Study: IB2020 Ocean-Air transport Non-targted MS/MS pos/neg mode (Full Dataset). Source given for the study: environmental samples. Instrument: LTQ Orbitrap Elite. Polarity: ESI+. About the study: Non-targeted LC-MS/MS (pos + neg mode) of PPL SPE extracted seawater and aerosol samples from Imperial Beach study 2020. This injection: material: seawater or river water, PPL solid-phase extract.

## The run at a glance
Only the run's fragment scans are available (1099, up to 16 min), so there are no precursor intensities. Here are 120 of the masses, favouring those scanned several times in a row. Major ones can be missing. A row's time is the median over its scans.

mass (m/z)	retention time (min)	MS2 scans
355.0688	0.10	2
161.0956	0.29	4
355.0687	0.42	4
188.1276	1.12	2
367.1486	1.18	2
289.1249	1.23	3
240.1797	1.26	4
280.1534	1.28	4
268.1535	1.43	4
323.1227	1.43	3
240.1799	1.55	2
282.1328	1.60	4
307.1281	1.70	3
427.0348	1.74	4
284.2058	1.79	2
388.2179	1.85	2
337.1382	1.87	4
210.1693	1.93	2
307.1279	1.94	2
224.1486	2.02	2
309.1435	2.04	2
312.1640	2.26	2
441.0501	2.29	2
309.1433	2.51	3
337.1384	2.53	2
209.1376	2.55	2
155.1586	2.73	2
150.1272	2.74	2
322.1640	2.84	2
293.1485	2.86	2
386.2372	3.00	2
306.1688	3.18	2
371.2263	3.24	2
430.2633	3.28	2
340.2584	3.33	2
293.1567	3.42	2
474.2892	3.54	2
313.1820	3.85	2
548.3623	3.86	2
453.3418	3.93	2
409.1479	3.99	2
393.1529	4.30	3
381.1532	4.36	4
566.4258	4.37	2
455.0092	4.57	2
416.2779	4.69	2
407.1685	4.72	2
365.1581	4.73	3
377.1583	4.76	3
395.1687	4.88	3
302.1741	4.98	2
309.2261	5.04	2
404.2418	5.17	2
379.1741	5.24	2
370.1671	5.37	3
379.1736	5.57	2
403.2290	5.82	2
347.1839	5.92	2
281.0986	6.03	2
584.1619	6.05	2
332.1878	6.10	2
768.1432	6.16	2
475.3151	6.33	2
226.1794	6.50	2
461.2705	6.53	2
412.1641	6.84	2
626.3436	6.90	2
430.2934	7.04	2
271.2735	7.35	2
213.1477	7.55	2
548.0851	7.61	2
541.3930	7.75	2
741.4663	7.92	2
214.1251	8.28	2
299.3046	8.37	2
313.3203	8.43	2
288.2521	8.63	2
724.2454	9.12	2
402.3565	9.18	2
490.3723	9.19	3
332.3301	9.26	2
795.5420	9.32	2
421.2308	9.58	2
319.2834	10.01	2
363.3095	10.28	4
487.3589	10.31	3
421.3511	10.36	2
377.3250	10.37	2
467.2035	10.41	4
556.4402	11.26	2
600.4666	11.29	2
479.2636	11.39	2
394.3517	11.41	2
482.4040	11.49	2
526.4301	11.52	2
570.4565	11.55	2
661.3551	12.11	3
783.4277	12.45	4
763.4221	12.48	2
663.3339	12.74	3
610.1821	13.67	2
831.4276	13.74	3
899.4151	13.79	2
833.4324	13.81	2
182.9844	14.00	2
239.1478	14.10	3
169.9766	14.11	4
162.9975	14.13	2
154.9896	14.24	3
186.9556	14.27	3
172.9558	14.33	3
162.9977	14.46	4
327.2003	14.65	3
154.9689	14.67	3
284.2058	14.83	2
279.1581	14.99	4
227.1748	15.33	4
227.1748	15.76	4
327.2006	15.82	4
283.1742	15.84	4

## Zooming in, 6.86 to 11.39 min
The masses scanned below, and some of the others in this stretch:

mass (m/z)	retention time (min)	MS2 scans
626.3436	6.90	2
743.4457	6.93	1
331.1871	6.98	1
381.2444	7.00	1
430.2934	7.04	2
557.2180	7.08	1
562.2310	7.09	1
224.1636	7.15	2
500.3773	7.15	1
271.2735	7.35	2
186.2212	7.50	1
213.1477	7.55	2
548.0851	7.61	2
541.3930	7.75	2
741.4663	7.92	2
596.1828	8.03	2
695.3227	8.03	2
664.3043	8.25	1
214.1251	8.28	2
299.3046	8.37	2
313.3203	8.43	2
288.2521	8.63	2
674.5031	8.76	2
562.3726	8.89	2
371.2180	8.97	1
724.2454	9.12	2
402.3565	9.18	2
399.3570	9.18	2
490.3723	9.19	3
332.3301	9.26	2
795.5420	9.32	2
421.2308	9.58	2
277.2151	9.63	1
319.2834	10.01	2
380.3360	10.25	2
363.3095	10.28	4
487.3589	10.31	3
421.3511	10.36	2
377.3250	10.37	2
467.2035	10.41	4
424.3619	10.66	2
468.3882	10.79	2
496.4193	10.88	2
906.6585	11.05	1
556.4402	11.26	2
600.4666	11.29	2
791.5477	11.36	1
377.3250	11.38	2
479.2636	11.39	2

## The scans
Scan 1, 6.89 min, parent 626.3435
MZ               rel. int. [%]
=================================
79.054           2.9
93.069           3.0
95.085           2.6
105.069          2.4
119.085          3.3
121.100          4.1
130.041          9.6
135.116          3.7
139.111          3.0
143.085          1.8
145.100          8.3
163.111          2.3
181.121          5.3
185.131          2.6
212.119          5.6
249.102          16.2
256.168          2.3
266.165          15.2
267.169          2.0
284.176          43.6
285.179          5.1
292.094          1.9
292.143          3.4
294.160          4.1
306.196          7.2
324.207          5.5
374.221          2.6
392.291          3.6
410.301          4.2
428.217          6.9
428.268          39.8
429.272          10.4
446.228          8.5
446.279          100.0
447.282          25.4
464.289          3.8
Mass differences fit C6H12O6 to 446.279. Small ions: 145.100 C11H13+. Formula: undetermined. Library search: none.

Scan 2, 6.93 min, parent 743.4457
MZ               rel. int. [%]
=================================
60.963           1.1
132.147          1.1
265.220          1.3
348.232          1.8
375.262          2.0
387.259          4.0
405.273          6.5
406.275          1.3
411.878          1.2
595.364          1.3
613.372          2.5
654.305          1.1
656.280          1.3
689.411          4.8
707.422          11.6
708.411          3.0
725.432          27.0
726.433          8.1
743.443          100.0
Best ion formula, uncertain: C41H63N2O10+.
Peaks: 375.262 C22H35N2O3+; 405.273 C23H37N2O4+; 689.411 C41H57N2O7+; 707.422 C41H59N2O8+; 725.432 C41H61N2O9+; 743.443 C41H63N2O10+ precursor

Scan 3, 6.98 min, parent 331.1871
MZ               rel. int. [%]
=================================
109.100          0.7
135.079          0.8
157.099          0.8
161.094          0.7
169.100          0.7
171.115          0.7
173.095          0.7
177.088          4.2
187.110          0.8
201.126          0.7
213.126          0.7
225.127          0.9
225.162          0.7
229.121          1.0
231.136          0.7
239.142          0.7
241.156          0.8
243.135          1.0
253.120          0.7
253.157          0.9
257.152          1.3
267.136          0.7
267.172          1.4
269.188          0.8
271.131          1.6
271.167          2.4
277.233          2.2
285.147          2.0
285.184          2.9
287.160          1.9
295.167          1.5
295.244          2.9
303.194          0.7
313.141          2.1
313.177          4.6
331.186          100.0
Best ion formula, uncertain: C18H28NaO4+. This scan alone may not settle the call.
Peaks: 109.100 C8H13+; 135.079 C9H11O+; 157.099 C12H13+; 161.094 C11H13O+; 169.100 C13H13+; 171.115 C13H15+; 173.095 C12H13O+; 177.088 C9H14NaO2+; 187.110 C13H15O+; 201.126 C14H17O+; 213.126 C15H17O+; 225.127 C16H17O+; 225.162 C17H21+; 229.121 C15H17O2+; 231.136 C15H19O2+; 239.142 C17H19O+; 241.156 C17H21O+; 243.135 C16H19O2+; 253.157 C18H21O+; 257.152 C17H21O2+; 271.167 C18H23O2+; 287.160 C16H24NaO3+; 331.186 C18H28NaO4+ precursor

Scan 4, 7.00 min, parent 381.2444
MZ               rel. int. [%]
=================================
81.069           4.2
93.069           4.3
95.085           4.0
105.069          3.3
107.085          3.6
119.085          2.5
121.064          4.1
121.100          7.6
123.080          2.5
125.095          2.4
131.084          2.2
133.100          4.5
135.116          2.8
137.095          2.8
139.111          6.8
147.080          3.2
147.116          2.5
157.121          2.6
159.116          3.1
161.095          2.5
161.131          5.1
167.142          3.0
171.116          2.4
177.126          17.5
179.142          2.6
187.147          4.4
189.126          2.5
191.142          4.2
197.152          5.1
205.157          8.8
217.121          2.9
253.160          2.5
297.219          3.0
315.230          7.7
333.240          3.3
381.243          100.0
Mass differences fit CH4S to 333.240. Candidate ion formulas, none certain: C22H37O3S+, score 0.75. Under C22H37O3S+: assigned ions: 333.240 C21H33O3+, 315.230 C21H31O2+, 297.219 C21H29O+, 253.160 C15H25OS+, 217.121 C14H17O2+, 205.157 C14H21O+, 197.152 C12H21O2+, 191.142 C13H19O+, 189.126 C13H17O+, 187.147 C14H19+, 179.142 C12H19O+, 177.126 C12H17O+, 171.116 C13H15+, 167.142 C11H19O+, 161.131 C12H17+, 161.095 C11H13O+, 159.116 C12H15+, 157.121 C9H17O2+, 147.116 C11H15+, 147.080 C10H11O+, 139.111 C9H15O+, 137.095 C9H13O+, 135.116 C10H15+, 133.100 C10H13+, 131.084 C10H11+, 125.095 C8H13O+, 123.080 C8H11O+, 121.100 C9H13+, 121.064 C8H9O+, 119.085 C9H11+, 107.085 C8H11+, 105.069 C8H9+, 95.085 C7H11+, 93.069 C7H9+, 81.069 C6H9+. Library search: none.

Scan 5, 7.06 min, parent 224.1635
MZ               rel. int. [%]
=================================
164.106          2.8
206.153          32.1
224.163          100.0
Likely formula C13H21NO2 ([M+H]+, ion C13H22NO2+).
Peaks: 164.106 C10H14NO+; 206.153 C13H20NO+; 224.163 C13H22NO2+ precursor

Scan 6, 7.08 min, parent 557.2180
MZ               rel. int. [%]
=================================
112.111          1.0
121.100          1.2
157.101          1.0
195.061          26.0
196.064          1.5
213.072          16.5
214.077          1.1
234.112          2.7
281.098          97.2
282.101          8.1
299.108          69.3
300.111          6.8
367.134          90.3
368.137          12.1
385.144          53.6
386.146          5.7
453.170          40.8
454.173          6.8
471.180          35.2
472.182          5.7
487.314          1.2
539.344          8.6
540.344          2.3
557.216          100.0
Likely CC(O)CC(=O)OC(C)CC(=O)OC(C)CC(=O)OC(C)CC(=O)OC(C)CC(=O)OC(C)CC(=O)O (C24H38O13, [M+Na]+). Likely class: Carboxylic acids and derivatives.
Peaks: 195.061 C8H12NaO4+; 213.072 C8H14NaO5+; 281.098 C12H18NaO6+; 299.108 C12H20NaO7+; 367.134 C16H24NaO8+; 385.144 C16H26NaO9+; 453.170 C20H30NaO10+; 471.180 C20H32NaO11+; 557.216 C24H38NaO13+ precursor
Ranked candidates for C24H38O13 [M+Na]+: CC(O)CC(=O)OC(C)CC(=O)OC(C)CC(=O)OC(C)CC(=O)OC(C)CC(=O)OC(C)CC(=O)O (0.79); other (0.21)

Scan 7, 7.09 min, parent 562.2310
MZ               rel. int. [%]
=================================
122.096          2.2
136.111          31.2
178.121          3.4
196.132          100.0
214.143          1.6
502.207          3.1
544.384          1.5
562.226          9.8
Small ions: 136.111 C9H14N+. Formula: undetermined. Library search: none.

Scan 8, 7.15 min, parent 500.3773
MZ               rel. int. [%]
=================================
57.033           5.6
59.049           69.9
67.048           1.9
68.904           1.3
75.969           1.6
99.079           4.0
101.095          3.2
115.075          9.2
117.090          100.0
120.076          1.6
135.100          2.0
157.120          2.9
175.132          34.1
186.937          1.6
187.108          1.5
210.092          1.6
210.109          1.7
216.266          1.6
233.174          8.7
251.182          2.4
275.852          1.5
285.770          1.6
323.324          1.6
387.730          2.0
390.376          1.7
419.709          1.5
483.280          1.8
Likely PPG (8), CC(O)COC(C)COC(C)COC(C)COC(C)COC(C)COC(C)COC(C)CO (C24H50O9, [M+NH4]+). Likely class: Organooxygen compounds.
Peaks: 57.033 C3H5O+; 59.049 C3H7O+; 115.075 C6H11O2+; 117.090 C6H13O2+; 175.132 C9H19O3+
Ranked candidates for C24H50O9 [M+NH4]+: PPG (8), CC(O)COC(C)COC(C)COC(C)COC(C)COC(C)COC(C)COC(C)CO (0.71); CC(O)COC(C)COC(C)COC(C)COCC(C)OCC(C)OCC(C)OCC(C)O (0.06); other (0.23)

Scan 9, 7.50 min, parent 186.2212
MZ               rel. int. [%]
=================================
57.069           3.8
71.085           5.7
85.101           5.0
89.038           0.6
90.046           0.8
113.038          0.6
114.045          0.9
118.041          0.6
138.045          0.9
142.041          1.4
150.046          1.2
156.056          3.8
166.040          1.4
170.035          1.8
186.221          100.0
Composition C12H28N+; not identified further. Likely class: Organonitrogen compounds.
Peaks: 57.069 C4H9+; 71.085 C5H11+; 85.101 C6H13+; 186.221 C12H28N+ precursor

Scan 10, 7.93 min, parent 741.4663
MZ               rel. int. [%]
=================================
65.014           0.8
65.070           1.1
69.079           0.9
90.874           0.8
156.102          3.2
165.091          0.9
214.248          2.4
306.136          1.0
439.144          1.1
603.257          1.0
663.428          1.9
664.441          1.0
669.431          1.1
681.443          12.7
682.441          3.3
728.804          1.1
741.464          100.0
Best ion formula, uncertain: C45H66NaO7+. This scan alone may not settle the call.
Peaks: 681.443 C43H62NaO5+; 741.464 C45H66NaO7+ precursor

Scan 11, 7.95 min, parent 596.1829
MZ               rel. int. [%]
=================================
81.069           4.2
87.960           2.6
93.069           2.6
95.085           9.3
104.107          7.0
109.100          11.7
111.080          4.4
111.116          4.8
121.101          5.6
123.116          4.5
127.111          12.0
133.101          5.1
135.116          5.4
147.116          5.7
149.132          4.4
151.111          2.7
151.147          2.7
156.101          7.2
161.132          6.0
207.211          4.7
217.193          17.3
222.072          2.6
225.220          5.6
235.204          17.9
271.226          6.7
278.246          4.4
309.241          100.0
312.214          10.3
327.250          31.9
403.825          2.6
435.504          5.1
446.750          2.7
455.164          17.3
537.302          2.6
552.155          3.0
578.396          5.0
Mass differences fit C2H8NO4P to 455.164. Small ions: 156.101 C8H14NO2+, 147.116 C11H15+, 135.116 C10H15+, 133.101 C10H13+, 127.111 C8H15O+, 109.100 C8H13+, 104.107 C5H14NO+, 95.085 C7H11+. Formula: undetermined. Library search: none.

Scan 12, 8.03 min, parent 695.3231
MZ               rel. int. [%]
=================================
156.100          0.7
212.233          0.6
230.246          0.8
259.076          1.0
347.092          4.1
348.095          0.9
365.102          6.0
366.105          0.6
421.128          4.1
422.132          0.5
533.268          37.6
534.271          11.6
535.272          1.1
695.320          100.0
Best ion formula, uncertain: C33H52NaO14+.
Peaks: 347.092 C12H20NaO10+; 365.102 C12H22NaO11+; 421.128 C15H26NaO12+; 533.268 C27H42NaO9+; 695.320 C33H52NaO14+ precursor

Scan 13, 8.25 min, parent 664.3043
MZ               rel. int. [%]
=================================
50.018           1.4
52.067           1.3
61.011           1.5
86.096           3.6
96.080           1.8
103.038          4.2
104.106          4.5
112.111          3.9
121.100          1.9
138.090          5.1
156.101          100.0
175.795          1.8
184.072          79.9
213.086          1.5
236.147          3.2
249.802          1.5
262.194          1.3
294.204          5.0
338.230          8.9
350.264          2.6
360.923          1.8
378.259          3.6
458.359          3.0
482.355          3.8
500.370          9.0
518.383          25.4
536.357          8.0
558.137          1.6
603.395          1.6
Small ions: 156.101 C8H14NO2+, 138.090 C8H12NO+. Formula: undetermined. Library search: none.

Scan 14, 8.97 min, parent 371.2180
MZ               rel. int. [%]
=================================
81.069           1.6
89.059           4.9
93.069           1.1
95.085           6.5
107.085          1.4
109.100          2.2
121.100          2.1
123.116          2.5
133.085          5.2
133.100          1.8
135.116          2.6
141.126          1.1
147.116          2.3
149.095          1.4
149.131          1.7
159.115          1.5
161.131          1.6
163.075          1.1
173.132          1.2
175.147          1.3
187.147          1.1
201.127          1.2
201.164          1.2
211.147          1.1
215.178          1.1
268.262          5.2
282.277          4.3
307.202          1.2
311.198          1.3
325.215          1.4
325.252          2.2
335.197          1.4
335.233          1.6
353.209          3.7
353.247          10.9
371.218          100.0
Best ion formula, uncertain: C21H32NaO4+. This ion alone may not settle the call.
Peaks: 81.069 C6H9+; 93.069 C7H9+; 95.085 C7H11+; 107.085 C8H11+; 109.100 C8H13+; 121.100 C9H13+; 123.116 C9H15+; 133.100 C10H13+; 135.116 C10H15+; 141.126 C9H17O+; 147.116 C11H15+; 149.095 C10H13O+; 149.131 C11H17+; 159.115 C12H15+; 161.131 C12H17+; 163.075 C10H11O2+; 173.132 C13H17+; 175.147 C13H19+; 187.147 C14H19+; 211.147 C16H19+; 215.178 C16H23+; 307.202 C20H28NaO+; 311.198 C21H27O2+; 371.218 C21H32NaO4+ precursor

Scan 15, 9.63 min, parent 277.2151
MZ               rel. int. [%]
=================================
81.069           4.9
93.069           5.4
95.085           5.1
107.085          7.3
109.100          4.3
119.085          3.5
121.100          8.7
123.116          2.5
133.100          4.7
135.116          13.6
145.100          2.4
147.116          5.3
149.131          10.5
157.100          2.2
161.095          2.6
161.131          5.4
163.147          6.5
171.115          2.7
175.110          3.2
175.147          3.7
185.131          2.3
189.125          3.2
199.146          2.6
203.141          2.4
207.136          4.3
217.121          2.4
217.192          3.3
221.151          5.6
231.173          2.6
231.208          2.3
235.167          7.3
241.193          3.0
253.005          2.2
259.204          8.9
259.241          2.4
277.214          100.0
Composition C18H29O2+; not identified further. This scan alone may not settle the call.
Peaks: 81.069 C6H9+; 93.069 C7H9+; 95.085 C7H11+; 107.085 C8H11+; 109.100 C8H13+; 119.085 C9H11+; 121.100 C9H13+; 123.116 C9H15+; 133.100 C10H13+; 135.116 C10H15+; 145.100 C11H13+; 147.116 C11H15+; 149.131 C11H17+; 161.095 C11H13O+; 161.131 C12H17+; 163.147 C12H19+; 175.110 C12H15O+; 175.147 C13H19+; 189.125 C13H17O+; 199.146 C15H19+; 203.141 C14H19O+; 207.136 C13H19O2+; 231.173 C16H23O+; 231.208 C17H27+; 241.193 C18H25+; 259.204 C18H27O+; 277.214 C18H29O2+ precursor

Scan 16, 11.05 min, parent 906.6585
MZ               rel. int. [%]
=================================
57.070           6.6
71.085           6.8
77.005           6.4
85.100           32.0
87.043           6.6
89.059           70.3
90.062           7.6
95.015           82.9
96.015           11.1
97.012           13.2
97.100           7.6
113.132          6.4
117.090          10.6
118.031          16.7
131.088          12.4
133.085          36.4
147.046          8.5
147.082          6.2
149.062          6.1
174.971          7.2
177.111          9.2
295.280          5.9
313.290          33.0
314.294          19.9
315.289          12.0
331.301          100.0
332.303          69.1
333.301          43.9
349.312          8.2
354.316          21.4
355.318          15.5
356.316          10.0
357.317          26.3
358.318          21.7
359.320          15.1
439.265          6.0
Small ions: 133.085 C6H13O3+, 117.090 C6H13O2+, 113.132 C8H17+, 97.100 C7H13+, 89.059 C4H9O2+, 87.043 C4H7O2+, 85.100 C6H13+, 71.085 C5H11+, 57.070 C4H9+. Formula: undetermined. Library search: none.

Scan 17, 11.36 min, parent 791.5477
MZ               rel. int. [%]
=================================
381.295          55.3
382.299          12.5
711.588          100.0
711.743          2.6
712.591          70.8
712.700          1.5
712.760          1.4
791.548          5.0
Best ion formula, uncertain: C40H80NaO13+. This ion alone may not settle the call. Much of the strong signal is not assigned to this ion.

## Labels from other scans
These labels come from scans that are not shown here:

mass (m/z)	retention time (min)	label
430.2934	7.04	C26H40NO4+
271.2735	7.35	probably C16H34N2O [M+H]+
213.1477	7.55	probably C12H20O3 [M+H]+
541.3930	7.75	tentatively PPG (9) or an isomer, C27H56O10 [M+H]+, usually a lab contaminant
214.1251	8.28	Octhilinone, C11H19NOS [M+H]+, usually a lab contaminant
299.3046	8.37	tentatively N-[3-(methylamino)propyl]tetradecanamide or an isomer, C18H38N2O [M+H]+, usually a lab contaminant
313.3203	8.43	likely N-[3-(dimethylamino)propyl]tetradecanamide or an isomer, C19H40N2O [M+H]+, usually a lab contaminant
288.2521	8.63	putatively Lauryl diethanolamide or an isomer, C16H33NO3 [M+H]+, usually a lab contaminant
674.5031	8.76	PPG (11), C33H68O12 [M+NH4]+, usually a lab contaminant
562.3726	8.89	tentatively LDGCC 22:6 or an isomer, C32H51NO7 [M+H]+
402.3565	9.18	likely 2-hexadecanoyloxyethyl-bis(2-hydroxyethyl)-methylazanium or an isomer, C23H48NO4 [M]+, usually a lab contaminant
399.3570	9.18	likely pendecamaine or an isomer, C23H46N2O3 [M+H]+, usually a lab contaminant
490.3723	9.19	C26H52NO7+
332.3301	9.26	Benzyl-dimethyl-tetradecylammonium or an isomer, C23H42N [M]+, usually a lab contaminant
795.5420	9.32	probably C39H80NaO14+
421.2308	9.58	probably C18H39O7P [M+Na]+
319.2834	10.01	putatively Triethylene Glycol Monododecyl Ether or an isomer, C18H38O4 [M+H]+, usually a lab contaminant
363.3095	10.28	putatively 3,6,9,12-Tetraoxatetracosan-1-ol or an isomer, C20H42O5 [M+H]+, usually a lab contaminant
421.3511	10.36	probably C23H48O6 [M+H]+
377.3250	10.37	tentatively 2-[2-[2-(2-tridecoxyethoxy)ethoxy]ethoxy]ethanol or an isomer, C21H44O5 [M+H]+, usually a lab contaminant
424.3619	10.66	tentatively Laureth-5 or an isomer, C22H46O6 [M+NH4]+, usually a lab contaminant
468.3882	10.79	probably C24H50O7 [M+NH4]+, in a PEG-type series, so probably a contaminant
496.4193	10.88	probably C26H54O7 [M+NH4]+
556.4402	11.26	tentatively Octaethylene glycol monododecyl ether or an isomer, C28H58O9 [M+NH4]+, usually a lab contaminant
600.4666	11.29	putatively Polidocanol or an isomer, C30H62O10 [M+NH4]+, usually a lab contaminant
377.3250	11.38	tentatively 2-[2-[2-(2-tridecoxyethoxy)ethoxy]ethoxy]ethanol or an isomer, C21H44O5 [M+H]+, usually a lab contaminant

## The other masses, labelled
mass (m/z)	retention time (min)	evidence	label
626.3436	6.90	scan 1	unknown
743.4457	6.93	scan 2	tentatively C41H63N2O10+
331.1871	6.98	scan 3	tentatively C18H28NaO4+
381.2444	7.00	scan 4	unknown
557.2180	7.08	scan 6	likely CC(O)CC(=O)OC(C)CC(=O)OC(C)CC(=O)OC(C)CC(=O)OC(C)CC(=O)OC(C)CC(=O)O, C24H38O13 [M+Na]+, usually a lab contaminant
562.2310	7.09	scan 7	unknown
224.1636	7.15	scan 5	probably C13H21NO2 [M+H]+
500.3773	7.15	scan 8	likely PPG (8), C24H50O9 [M+NH4]+, usually a lab contaminant
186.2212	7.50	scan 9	C12H28N+
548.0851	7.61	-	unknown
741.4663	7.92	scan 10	tentatively C45H66NaO7+
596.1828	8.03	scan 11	unknown
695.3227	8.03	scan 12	tentatively C33H52NaO14+
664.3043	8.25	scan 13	unknown
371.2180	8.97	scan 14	tentatively C21H32NaO4+
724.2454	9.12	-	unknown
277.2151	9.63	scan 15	probably C18H29O2+
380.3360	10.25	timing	probably [M+NH4]+ of the molecule that gives 363.3095 (putatively 3,6,9,12-Tetraoxatetracosan-1-ol or an isomer), usually a lab contaminant
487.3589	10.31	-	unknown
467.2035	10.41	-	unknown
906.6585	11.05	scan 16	unknown
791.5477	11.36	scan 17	tentatively C40H80NaO13+ (the spectrum may be mixed)
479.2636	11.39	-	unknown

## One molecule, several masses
- At 10.28 min, 2 masses probably come from one molecule, putatively 3,6,9,12-Tetraoxatetracosan-1-ol or an isomer (C20H42O5), usually a lab contaminant: 363.3095 [M+H]+ and 380.3360 [M+NH4]+.